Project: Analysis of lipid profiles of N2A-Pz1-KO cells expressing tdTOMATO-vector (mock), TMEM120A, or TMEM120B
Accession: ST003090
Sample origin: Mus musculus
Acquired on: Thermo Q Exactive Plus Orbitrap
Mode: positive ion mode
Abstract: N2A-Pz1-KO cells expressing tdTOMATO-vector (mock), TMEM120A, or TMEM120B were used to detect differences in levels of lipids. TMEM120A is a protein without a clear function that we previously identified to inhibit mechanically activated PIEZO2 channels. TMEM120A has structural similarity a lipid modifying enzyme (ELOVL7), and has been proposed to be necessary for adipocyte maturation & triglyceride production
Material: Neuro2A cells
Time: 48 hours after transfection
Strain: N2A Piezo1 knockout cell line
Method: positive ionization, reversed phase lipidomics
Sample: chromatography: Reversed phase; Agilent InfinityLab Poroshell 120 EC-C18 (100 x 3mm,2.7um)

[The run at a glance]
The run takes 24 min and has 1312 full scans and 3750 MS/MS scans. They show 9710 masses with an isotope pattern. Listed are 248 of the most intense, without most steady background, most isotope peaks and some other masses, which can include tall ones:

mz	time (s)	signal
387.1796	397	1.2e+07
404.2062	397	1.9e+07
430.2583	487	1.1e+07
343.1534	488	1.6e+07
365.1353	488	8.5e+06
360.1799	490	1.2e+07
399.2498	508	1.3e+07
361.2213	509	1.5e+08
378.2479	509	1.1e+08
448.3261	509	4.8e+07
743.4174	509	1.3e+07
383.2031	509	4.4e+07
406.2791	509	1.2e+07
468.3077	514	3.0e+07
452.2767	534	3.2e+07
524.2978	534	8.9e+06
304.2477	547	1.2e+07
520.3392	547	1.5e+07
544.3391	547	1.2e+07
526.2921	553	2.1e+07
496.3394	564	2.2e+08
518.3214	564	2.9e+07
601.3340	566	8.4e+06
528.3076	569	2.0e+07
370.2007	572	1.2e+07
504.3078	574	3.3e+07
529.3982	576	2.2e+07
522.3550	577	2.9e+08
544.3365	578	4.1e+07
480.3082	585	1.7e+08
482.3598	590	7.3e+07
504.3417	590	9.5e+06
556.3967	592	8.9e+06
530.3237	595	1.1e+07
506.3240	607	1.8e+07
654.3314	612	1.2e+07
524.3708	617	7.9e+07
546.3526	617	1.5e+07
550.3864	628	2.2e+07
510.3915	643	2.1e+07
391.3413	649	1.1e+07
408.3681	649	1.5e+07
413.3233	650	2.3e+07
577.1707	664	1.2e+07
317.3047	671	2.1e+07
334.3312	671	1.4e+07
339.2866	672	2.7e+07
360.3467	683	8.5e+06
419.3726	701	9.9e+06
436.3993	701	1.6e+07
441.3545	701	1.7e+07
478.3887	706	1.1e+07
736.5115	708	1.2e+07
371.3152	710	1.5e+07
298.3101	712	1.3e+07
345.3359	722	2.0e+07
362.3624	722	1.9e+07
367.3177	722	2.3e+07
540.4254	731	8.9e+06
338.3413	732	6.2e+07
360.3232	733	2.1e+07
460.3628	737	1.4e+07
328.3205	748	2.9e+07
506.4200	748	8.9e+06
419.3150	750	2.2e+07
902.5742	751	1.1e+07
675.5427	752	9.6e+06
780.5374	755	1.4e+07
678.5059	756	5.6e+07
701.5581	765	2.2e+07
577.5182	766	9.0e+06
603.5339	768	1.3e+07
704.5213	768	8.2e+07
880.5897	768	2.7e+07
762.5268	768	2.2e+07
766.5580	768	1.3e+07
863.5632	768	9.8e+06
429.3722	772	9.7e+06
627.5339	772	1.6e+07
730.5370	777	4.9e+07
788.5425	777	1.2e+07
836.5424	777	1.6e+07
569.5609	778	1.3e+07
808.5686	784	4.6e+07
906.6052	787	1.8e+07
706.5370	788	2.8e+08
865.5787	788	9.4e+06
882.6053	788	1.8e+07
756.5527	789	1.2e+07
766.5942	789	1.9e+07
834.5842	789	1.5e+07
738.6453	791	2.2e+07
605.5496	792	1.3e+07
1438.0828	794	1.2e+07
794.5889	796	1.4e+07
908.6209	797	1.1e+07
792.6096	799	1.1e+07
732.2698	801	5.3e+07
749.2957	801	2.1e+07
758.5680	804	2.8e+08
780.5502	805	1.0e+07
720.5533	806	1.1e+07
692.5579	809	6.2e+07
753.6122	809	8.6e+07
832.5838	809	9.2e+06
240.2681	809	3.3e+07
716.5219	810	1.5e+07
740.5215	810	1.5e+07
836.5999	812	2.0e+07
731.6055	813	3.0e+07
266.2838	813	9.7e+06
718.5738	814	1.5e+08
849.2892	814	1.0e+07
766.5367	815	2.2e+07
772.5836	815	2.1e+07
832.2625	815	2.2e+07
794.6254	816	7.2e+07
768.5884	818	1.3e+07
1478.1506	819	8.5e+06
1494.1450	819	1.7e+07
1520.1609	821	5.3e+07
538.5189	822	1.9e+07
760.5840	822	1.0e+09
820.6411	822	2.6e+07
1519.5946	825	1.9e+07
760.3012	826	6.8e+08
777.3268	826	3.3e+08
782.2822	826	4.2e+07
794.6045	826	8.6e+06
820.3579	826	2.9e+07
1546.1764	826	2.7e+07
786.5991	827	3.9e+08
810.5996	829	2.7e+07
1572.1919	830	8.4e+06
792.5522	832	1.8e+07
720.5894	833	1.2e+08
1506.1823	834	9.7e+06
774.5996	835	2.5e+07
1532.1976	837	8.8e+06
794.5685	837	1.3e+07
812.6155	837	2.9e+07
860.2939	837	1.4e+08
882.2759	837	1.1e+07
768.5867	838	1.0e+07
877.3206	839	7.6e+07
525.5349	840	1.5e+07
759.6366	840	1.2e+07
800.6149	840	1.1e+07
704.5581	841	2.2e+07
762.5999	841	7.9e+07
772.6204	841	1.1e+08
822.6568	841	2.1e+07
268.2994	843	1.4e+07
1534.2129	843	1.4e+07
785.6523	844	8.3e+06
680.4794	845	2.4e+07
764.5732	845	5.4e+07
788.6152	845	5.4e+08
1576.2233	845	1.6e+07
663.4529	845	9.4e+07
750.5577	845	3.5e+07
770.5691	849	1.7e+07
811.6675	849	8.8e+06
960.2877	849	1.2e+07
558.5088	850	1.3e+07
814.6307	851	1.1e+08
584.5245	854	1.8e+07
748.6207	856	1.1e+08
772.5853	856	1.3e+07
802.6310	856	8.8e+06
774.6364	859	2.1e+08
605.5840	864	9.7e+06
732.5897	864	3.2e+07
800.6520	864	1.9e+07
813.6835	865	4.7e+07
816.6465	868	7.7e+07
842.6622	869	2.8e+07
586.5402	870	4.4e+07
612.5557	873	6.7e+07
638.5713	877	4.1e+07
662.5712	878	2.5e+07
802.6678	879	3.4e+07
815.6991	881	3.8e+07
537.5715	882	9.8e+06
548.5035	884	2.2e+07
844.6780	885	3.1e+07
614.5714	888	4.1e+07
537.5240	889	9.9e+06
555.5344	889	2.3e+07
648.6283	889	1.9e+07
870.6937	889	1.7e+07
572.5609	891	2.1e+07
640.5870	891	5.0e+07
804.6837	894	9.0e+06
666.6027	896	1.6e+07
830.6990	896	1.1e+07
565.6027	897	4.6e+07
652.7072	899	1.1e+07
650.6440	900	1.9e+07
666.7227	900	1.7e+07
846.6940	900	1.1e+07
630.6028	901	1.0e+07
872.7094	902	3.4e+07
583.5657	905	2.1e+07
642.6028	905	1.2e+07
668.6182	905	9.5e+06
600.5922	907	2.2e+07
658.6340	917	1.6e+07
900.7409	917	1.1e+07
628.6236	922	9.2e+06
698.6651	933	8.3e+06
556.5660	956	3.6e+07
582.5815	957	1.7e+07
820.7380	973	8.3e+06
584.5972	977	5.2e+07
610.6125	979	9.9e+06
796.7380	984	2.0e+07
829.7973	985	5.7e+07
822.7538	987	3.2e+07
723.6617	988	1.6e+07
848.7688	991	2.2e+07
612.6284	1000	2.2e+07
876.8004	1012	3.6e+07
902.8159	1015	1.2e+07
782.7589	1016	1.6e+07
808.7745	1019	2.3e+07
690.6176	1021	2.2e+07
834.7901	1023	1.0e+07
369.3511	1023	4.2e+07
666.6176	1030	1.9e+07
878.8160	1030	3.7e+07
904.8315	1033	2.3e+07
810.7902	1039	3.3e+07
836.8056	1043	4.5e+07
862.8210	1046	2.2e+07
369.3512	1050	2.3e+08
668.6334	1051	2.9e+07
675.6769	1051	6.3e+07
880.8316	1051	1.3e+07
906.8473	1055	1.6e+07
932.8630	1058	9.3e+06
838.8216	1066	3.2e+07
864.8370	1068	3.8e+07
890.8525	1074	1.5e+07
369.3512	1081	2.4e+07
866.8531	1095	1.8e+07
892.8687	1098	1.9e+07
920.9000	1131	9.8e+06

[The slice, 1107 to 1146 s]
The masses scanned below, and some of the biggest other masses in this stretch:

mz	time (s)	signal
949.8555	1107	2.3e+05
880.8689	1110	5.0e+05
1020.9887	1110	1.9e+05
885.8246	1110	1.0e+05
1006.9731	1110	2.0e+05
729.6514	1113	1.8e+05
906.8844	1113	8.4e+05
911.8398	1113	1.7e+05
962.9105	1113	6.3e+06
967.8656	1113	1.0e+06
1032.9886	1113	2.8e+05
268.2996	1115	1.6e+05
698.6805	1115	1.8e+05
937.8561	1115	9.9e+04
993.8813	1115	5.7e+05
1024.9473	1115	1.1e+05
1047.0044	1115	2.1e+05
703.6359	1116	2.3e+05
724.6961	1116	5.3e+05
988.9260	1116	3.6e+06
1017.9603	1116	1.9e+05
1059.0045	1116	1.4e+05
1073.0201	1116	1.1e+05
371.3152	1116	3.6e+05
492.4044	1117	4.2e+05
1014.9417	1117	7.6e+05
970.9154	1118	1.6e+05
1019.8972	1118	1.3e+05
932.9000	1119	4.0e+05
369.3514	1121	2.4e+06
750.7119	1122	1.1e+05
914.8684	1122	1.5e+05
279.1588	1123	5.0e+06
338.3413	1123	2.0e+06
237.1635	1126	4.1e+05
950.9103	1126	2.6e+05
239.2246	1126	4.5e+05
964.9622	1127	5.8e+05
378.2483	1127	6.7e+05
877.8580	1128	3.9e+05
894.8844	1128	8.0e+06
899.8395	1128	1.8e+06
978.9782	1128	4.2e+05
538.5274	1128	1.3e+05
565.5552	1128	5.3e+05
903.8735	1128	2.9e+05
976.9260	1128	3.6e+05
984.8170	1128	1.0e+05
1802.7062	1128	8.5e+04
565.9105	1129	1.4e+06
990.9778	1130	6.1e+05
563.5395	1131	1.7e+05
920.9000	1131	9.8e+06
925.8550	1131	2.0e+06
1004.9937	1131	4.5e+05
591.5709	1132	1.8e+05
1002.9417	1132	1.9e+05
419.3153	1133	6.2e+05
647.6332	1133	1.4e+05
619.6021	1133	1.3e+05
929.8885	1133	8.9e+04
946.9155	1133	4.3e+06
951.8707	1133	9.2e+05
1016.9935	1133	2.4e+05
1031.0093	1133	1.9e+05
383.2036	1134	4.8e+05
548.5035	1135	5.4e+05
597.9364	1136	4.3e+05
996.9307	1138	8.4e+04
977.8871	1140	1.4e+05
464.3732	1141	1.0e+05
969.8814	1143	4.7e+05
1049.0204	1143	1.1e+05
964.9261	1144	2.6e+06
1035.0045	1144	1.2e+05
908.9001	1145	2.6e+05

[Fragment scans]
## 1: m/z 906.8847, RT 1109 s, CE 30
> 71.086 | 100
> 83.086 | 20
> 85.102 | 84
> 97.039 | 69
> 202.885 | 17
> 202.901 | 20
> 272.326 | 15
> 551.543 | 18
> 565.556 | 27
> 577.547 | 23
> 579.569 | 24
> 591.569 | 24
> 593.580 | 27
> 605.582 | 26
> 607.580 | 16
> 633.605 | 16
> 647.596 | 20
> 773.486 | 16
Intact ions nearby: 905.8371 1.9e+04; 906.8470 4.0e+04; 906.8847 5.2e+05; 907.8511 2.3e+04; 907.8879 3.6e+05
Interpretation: Small ions: 85.102 C6H13+, 83.086 C6H11+. Formula: undetermined. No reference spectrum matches.

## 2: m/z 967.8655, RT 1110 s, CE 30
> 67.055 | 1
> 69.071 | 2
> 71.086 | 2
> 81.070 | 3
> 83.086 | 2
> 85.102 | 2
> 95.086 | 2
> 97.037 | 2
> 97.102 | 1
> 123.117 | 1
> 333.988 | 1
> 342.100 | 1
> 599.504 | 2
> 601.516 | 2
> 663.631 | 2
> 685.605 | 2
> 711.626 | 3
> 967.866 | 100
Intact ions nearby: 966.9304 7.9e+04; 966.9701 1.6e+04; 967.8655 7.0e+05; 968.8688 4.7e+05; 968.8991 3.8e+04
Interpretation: Tentative composition C61H116NaO6+.

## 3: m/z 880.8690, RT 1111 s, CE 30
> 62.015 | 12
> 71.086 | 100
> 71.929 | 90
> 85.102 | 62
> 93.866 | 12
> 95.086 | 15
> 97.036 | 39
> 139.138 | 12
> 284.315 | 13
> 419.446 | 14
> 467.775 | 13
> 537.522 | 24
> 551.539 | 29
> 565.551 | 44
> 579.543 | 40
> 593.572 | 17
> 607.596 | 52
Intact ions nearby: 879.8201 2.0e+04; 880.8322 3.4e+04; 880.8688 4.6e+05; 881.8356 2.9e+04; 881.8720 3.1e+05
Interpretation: Tentative composition C56H114NO5+. This scan alone may not settle the call.

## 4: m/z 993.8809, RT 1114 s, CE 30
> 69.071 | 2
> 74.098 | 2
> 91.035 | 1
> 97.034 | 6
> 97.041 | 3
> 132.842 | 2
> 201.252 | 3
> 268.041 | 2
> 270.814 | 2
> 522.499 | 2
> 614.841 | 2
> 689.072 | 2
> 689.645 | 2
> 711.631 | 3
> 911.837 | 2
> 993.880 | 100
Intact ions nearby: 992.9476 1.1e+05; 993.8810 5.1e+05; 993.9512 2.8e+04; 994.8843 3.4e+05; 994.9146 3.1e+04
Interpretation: Tentative composition C63H118NaO6+. This ion alone may not settle the call.

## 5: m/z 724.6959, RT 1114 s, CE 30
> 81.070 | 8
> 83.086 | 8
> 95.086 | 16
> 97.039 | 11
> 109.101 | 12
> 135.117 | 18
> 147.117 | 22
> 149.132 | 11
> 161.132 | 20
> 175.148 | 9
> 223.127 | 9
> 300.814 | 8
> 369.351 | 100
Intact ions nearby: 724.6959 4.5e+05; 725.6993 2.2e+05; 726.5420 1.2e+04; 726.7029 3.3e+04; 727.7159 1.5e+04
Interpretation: Fragments are those of a cholesteryl ester. Mass fits CE 22:1, C49H86O2, as [M+NH4]+.

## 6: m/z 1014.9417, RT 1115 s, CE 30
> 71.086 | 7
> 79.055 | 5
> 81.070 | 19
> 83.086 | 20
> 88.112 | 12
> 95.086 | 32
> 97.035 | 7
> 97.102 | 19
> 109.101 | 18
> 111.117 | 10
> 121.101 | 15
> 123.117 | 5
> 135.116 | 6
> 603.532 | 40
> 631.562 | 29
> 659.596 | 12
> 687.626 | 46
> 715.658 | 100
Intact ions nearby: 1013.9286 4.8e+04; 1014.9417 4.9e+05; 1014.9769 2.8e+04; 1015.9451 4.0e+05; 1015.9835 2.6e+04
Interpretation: The ion is C65H124NO6+.

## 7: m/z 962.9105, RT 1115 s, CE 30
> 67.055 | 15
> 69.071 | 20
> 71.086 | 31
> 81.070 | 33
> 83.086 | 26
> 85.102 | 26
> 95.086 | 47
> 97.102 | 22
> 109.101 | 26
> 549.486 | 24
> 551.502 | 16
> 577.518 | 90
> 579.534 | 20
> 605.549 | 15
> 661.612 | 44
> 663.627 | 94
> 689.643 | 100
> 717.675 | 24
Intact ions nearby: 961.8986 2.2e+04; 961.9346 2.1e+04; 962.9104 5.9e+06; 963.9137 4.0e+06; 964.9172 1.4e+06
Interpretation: triacylglycerol; TG 58:1; C61H116O6; [M+NH4]+.

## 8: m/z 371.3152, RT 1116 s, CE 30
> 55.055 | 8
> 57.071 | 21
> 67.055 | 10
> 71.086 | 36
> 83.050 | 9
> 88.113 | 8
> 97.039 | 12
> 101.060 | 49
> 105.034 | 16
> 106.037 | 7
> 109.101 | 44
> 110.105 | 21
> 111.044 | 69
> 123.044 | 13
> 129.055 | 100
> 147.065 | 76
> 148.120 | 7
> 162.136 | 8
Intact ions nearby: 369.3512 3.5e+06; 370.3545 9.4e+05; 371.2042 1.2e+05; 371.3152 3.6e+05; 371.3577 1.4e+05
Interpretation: Tentative: Di(2-ethylhexyl) adipate (C22H42O4, [M+H]+), CCCCC(CC)COC(=O)CCCCC(=O)OCC(CC)CCCC, or a close isomer.

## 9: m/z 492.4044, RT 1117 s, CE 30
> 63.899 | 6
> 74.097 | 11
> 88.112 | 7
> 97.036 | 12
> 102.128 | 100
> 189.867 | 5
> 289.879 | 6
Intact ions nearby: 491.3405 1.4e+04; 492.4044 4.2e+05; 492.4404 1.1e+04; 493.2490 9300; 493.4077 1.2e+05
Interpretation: Tentative composition C30H54NO4+.

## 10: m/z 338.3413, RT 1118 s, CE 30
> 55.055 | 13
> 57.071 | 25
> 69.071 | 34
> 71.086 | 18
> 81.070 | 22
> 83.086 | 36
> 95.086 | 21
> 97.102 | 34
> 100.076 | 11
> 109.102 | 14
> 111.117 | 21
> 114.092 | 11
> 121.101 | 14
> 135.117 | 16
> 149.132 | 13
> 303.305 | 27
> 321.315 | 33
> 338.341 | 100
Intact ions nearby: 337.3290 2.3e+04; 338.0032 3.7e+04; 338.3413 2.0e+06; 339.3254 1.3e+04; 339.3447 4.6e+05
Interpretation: Neutral losses: H2O + NH3 to 303.305. Fragments: 303.305 C22H39+, 97.102 C7H13+, 83.086 C6H11+, 69.071 C5H9+. Likely formula C22H43NO ([M+H]+, ion C22H44NO+).

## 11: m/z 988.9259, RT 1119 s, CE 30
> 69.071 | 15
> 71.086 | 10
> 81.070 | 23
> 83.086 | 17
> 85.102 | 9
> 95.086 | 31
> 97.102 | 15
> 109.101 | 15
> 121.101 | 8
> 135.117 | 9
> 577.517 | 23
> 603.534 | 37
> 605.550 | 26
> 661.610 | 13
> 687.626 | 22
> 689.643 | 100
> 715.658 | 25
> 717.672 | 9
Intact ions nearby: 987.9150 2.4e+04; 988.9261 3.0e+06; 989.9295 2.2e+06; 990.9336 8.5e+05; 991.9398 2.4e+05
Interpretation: Level 3: TG 60:2 | C63H118O6 | [M+NH4]+. Sum composition; the individual chains are not resolved.

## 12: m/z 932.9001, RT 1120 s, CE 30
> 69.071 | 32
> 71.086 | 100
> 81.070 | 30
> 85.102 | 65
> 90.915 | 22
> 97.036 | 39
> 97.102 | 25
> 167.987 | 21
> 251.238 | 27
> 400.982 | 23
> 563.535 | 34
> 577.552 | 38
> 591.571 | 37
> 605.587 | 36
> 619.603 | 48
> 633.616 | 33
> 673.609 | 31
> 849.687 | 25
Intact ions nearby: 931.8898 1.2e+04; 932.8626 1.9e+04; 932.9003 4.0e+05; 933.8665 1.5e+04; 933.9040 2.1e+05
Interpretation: Fragment formulas: 85.102 C6H13+, 71.086 C5H11+. Tentative composition C60H118NO5+.

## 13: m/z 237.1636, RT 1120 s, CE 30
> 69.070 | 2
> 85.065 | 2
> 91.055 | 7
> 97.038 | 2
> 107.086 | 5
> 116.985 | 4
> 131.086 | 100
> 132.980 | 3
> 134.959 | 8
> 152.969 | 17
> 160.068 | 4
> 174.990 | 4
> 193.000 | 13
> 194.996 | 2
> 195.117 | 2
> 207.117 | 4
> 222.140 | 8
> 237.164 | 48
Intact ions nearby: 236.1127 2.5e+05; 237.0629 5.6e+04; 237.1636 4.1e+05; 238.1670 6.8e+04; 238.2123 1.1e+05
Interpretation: Tentative composition C18H21+.
Candidates for C18H22O [M+H-H2O]+, with the chance of each: 0.21 1,1-bis(3,5-dimethylphenyl)ethanol, Cc1cc(C)cc(C(C)(O)c2cc(C)cc(C)c2)c1; 0.04 1,1-bis(2,5-dimethylphenyl)ethanol, Cc1ccc(C)c(C(C)(O)c2cc(C)ccc2C)c1; 0.04 1,1-bis(2,6-dimethylphenyl)ethanol, Cc1cccc(C)c1C(C)(O)c1c(C)cccc1C; 0.71 none of these

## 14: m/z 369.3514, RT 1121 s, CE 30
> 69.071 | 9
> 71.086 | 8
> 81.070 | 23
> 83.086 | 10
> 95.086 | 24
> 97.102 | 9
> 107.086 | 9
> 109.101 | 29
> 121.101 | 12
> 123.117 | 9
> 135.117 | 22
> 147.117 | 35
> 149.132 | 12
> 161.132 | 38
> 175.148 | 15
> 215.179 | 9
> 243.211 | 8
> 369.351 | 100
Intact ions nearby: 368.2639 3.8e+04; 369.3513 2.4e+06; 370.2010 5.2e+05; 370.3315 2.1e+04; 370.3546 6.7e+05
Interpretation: Tentatively 5-beta-cholestan-3-beta,6-beta-diol, CC(C)CCCC(C)C1CCC2C3CC(O)C4CC(O)CCC4(C)C3CCC12C or a related isomer (C27H48O2, [M+H-2H2O]+).

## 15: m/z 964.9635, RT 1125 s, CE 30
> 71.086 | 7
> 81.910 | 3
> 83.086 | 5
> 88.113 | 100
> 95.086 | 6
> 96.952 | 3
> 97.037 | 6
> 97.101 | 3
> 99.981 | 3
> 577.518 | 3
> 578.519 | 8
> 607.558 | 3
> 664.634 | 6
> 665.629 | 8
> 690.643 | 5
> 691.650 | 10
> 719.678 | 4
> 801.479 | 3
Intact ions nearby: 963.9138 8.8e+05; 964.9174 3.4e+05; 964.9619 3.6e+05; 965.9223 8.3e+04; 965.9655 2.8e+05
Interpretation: Small ions: 95.086 C7H11+, 88.113 C5H14N+, 83.086 C6H11+, 71.086 C5H11+. Formula: undetermined. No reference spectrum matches.

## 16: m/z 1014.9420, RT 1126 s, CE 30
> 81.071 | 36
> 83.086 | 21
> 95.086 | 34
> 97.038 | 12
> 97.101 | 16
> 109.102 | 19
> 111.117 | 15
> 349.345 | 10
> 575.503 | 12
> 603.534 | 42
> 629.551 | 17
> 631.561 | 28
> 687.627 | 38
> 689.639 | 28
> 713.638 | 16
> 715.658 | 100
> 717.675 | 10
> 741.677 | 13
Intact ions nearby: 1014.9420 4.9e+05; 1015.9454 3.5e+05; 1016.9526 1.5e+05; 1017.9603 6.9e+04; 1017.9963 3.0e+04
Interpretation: Assigned product ions: 603.534 C39H71O4+, 81.071 C6H9+. triacylglycerol; TG 62:3; C65H120O6; [M+NH4]+.

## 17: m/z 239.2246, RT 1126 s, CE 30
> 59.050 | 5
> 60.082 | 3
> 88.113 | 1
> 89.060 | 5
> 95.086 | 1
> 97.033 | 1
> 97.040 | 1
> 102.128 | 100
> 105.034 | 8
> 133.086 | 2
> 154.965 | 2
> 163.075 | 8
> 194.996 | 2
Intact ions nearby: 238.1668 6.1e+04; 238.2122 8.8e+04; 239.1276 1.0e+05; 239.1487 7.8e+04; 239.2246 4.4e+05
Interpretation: Small ions: 102.128 C6H16N+. Formula: undetermined. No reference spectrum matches.

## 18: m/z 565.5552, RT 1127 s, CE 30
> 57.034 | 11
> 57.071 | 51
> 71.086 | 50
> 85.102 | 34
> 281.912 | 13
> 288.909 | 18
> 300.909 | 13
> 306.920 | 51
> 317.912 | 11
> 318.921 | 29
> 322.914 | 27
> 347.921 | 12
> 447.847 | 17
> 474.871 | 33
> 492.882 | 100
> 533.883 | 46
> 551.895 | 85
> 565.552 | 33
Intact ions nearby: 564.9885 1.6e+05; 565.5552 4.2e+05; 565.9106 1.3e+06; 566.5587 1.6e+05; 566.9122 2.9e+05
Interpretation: Reads as inorganic or metal-containing ion. The spectrum may be mixed.

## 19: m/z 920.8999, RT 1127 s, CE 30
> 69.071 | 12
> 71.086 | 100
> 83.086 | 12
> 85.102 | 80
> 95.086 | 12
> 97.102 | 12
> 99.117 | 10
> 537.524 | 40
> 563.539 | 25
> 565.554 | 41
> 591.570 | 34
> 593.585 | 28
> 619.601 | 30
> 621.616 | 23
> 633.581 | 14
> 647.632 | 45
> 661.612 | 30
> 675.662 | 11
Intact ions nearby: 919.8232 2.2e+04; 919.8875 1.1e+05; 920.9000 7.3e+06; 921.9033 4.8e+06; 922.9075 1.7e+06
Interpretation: Tentative composition C59H118NO5+.

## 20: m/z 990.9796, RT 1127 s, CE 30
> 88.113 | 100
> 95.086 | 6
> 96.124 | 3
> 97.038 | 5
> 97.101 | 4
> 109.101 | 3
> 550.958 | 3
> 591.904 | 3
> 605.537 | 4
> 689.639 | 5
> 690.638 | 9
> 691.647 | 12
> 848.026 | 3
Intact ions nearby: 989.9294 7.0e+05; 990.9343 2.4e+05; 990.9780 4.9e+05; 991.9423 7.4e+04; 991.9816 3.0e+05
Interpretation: Small ions: 95.086 C7H11+, 88.113 C5H14N+. Formula: undetermined. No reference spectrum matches.

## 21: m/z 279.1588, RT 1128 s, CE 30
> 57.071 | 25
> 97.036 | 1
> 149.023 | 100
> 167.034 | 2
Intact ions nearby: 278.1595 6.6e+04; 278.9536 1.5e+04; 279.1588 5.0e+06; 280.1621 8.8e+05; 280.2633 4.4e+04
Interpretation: Likely formula C16H22O4 ([M+H]+, ion C16H23O4+). Class: Benzene and substituted derivatives.

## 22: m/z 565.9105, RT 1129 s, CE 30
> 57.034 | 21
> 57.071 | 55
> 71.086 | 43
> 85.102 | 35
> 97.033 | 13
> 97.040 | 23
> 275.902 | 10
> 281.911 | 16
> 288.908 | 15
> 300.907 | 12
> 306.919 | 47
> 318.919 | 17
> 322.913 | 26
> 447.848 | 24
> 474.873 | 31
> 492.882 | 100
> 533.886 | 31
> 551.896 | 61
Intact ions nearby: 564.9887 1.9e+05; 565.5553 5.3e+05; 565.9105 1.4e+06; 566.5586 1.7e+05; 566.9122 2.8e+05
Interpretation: Reads as inorganic or metal-containing ion. This scan alone may not settle the call.

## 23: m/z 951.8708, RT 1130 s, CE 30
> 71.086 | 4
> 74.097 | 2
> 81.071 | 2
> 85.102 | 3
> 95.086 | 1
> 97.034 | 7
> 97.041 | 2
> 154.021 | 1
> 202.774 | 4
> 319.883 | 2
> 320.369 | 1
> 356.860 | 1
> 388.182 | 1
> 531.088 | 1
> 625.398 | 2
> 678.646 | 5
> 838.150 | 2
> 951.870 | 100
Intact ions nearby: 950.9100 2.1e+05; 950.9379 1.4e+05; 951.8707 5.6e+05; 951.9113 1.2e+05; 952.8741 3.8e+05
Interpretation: Tentative composition C61H116NaO5+. This ion alone may not settle the call.

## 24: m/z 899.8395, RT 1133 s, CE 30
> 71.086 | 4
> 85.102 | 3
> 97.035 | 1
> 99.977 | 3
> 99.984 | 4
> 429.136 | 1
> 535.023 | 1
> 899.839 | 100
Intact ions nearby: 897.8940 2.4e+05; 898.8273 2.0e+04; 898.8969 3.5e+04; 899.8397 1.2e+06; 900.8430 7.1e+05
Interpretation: Tentative composition C57H112NaO5+. This ion alone may not settle the call.

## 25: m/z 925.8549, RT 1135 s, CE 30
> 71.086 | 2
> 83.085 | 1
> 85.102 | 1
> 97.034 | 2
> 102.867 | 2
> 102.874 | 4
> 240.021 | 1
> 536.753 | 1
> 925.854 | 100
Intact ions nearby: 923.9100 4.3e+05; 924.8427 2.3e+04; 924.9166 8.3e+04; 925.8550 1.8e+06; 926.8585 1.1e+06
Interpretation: Elutes with scan 19, and the two masses fit one molecule, C59H114O5, as [M+NH4]+ there and [M+Na]+ here. The ion is then C59H114NaO5+.

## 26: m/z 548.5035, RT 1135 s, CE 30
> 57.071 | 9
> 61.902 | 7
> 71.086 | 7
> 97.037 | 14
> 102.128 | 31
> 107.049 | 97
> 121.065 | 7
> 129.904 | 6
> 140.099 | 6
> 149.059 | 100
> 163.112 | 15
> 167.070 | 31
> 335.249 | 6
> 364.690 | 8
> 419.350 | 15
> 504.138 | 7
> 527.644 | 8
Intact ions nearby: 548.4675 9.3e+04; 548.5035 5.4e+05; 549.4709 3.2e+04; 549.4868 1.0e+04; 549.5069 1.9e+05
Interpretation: The ion is C35H66NO3+.

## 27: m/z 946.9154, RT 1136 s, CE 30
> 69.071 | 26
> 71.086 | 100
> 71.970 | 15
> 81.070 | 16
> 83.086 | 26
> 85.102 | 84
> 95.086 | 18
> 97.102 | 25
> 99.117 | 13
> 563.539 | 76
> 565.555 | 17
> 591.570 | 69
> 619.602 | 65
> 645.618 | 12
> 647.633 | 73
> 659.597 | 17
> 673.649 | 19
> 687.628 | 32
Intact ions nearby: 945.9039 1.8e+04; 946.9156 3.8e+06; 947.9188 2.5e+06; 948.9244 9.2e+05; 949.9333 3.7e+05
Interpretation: Elutes with scan 23, and the two masses fit one molecule, C61H116O5, as [M+Na]+ there and [M+NH4]+ here. The ion is then C61H120NO5+.

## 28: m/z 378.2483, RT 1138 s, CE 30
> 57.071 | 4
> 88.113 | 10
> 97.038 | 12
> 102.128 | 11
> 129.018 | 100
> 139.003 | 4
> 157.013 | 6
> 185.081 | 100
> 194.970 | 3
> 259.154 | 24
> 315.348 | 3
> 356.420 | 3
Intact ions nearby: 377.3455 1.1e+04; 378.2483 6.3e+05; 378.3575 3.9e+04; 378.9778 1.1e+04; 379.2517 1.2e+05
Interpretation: [M+NH4]+ of C18H32O7; probably Tributyl citrate, CCCCOC(=O)CC(O)(CC(=O)OCCCC)C(=O)OCCCC or a near isomer.
Candidates for C18H32O7 [M+NH4]+, with the chance of each: 0.40 Tributyl citrate, CCCCOC(=O)CC(O)(CC(=O)OCCCC)C(=O)OCCCC; 0.04 tris(2-methylpropyl) 2-hydroxypropane-1,2,3-tricarboxylate, CC(C)COC(=O)CC(O)(CC(=O)OCC(C)C)C(=O)OCC(C)C; 0.56 none of these

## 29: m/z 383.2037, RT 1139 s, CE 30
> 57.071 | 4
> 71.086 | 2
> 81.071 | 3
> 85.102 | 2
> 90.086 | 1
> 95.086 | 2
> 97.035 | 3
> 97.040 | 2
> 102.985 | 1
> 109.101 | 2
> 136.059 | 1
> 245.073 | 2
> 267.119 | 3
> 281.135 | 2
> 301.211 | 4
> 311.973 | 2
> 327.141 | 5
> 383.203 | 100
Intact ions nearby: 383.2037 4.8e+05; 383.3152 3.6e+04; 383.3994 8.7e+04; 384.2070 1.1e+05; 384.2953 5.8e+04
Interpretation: Neutral losses: C4H8 to 327.141. The ion is C18H32NaO7+. This scan alone may not settle the call.

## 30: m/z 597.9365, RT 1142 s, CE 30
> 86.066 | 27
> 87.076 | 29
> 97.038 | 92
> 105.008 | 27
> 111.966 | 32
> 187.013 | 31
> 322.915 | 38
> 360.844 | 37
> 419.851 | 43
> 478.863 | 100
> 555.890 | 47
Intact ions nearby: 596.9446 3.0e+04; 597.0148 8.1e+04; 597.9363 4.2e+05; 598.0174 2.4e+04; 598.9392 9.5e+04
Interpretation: Reads as inorganic or metal-containing ion. This scan alone may not settle the call.

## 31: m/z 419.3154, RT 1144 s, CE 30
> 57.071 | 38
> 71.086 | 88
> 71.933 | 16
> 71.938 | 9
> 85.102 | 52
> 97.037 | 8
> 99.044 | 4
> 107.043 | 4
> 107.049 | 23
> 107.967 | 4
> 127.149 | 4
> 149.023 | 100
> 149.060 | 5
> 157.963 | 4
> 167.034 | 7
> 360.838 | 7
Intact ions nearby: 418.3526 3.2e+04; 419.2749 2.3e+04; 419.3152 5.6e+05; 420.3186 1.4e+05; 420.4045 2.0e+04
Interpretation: Assigned product ions: 149.023 C8H5O3+, 85.102 C6H13+, 71.086 C5H11+. Likely formula C26H42O4 ([M+H]+, ion C26H43O4+).

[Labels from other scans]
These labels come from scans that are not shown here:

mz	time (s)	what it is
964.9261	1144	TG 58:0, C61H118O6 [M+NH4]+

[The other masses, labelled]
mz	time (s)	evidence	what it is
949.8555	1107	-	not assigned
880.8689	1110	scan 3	tentatively C56H114NO5+
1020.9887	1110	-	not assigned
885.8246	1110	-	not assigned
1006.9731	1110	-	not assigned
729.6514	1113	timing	probably [M+Na]+ of the molecule that gives 724.6961 (CE 22:1)
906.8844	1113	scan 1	not assigned
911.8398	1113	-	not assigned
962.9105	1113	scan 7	TG 58:1, C61H116O6 [M+NH4]+
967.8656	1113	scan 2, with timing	probably [M+Na]+ of the molecule that gives 962.9105 (TG 58:1)
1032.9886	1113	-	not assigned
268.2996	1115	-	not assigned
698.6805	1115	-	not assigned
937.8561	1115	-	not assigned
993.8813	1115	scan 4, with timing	probably [M+Na]+ of the molecule that gives 988.9260 (TG 60:2)
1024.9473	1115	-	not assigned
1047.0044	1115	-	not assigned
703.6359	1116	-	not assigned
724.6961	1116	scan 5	CE 22:1, C49H86O2 [M+NH4]+
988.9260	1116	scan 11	TG 60:2, C63H118O6 [M+NH4]+
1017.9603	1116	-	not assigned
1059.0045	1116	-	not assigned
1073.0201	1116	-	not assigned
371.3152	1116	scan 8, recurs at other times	tentatively Di(2-ethylhexyl) adipate or an isomer, C22H42O4 [M+H]+, usually a lab contaminant (perhaps background, or a peak's tail)
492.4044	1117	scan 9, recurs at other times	tentatively C30H54NO4+ (perhaps background, or a peak's tail)
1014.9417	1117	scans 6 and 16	TG 62:3, C65H120O6 [M+NH4]+
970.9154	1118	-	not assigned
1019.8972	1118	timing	probably [M+Na]+ of the molecule that gives 1014.9417 (TG 62:3)
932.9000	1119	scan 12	tentatively C60H118NO5+
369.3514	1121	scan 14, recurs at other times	tentatively 5-beta-cholestan-3-beta,6-beta-diol or an isomer, C27H48O2 [M+H-2H2O]+ (perhaps background, or a peak's tail)
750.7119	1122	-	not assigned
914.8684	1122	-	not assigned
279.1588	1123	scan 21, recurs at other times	probably C16H22O4 [M+H]+ (perhaps background, or a peak's tail)
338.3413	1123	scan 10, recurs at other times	probably C22H43NO [M+H]+ (perhaps background, or a peak's tail)
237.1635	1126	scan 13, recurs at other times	tentatively C18H21+ (perhaps background, or a peak's tail)
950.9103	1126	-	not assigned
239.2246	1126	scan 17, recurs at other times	not assigned (perhaps background, or a peak's tail)
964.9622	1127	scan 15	not assigned
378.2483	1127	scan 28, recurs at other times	likely Tributyl citrate or an isomer, C18H32O7 [M+NH4]+, usually a lab contaminant (perhaps background, or a peak's tail)
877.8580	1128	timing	probably [M+H]+ of the molecule that gives 899.8395 (tentatively C57H112O5)
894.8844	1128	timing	probably [M+NH4]+ of the molecule that gives 899.8395 (tentatively C57H112O5)
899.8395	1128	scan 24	tentatively C57H112NaO5+, which with 877.8580 and 894.8844 fits [M+Na]+ of C57H112O5
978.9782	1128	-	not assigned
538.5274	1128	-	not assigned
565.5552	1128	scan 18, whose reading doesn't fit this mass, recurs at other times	not assigned (perhaps background, or a peak's tail)
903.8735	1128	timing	probably [M+H]+ of the molecule that gives 920.9000 (tentatively C59H114O5)
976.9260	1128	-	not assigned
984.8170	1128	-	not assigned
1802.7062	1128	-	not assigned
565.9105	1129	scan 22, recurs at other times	probably an inorganic or metal-containing ion (perhaps background, or a peak's tail)
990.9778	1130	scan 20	not assigned
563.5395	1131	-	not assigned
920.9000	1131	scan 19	tentatively C59H118NO5+, which with 903.8735 and 925.8550 fits [M+NH4]+ of C59H114O5
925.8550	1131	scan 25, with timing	probably [M+Na]+ of the molecule that gives 920.9000 (tentatively C59H114O5)
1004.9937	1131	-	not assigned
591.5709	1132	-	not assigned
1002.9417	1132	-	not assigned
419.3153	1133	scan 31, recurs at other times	probably C26H42O4 [M+H]+ (perhaps background, or a peak's tail)
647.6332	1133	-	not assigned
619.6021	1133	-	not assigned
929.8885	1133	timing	probably [M+H]+ of the molecule that gives 946.9155 (tentatively C61H116O5)
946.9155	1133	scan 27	tentatively C61H120NO5+, which with 929.8885 and 951.8707 fits [M+NH4]+ of C61H116O5
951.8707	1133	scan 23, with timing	probably [M+Na]+ of the molecule that gives 946.9155 (tentatively C61H116O5)
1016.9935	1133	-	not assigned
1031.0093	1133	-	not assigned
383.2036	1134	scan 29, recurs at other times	probably C18H32NaO7+ (perhaps background, or a peak's tail)
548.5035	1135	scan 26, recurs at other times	C35H66NO3+ (perhaps background, or a peak's tail)
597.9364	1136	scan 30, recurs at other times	probably an inorganic or metal-containing ion (perhaps background, or a peak's tail)
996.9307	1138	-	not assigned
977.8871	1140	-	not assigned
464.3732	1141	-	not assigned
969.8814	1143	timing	probably [M+Na]+ of the molecule that gives 964.9261 (TG 58:0)
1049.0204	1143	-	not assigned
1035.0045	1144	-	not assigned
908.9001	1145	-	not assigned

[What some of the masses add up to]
- At 1113 s, 2 masses probably come from one molecule, TG 58:1 (C61H116O6): 962.9105 [M+NH4]+ and 967.8656 [M+Na]+.
- At 1116 s, 2 masses probably come from one molecule, TG 60:2 (C63H118O6): 988.9260 [M+NH4]+ and 993.8813 [M+Na]+.
- At 1116 s, 2 masses probably come from one molecule, CE 22:1 (C49H86O2): 724.6961 [M+NH4]+ and 729.6514 [M+Na]+.
- At 1117 s, 2 masses probably come from one molecule, TG 62:3 (C65H120O6): 1014.9417 [M+NH4]+ and 1019.8972 [M+Na]+.
- At 1128 s, 3 masses probably come from one molecule, C57H112O5: 899.8395 [M+Na]+, 877.8580 [M+H]+ and 894.8844 [M+NH4]+.
- At 1131 s, 3 masses probably come from one molecule, C59H114O5: 920.9000 [M+NH4]+, 903.8735 [M+H]+ and 925.8550 [M+Na]+.
- At 1133 s, 3 masses probably come from one molecule, C61H116O5: 946.9155 [M+NH4]+, 929.8885 [M+H]+ and 951.8707 [M+Na]+.
- At 1144 s, 2 masses probably come from one molecule, TG 58:0 (C61H118O6): 964.9261 [M+NH4]+ and 969.8814 [M+Na]+.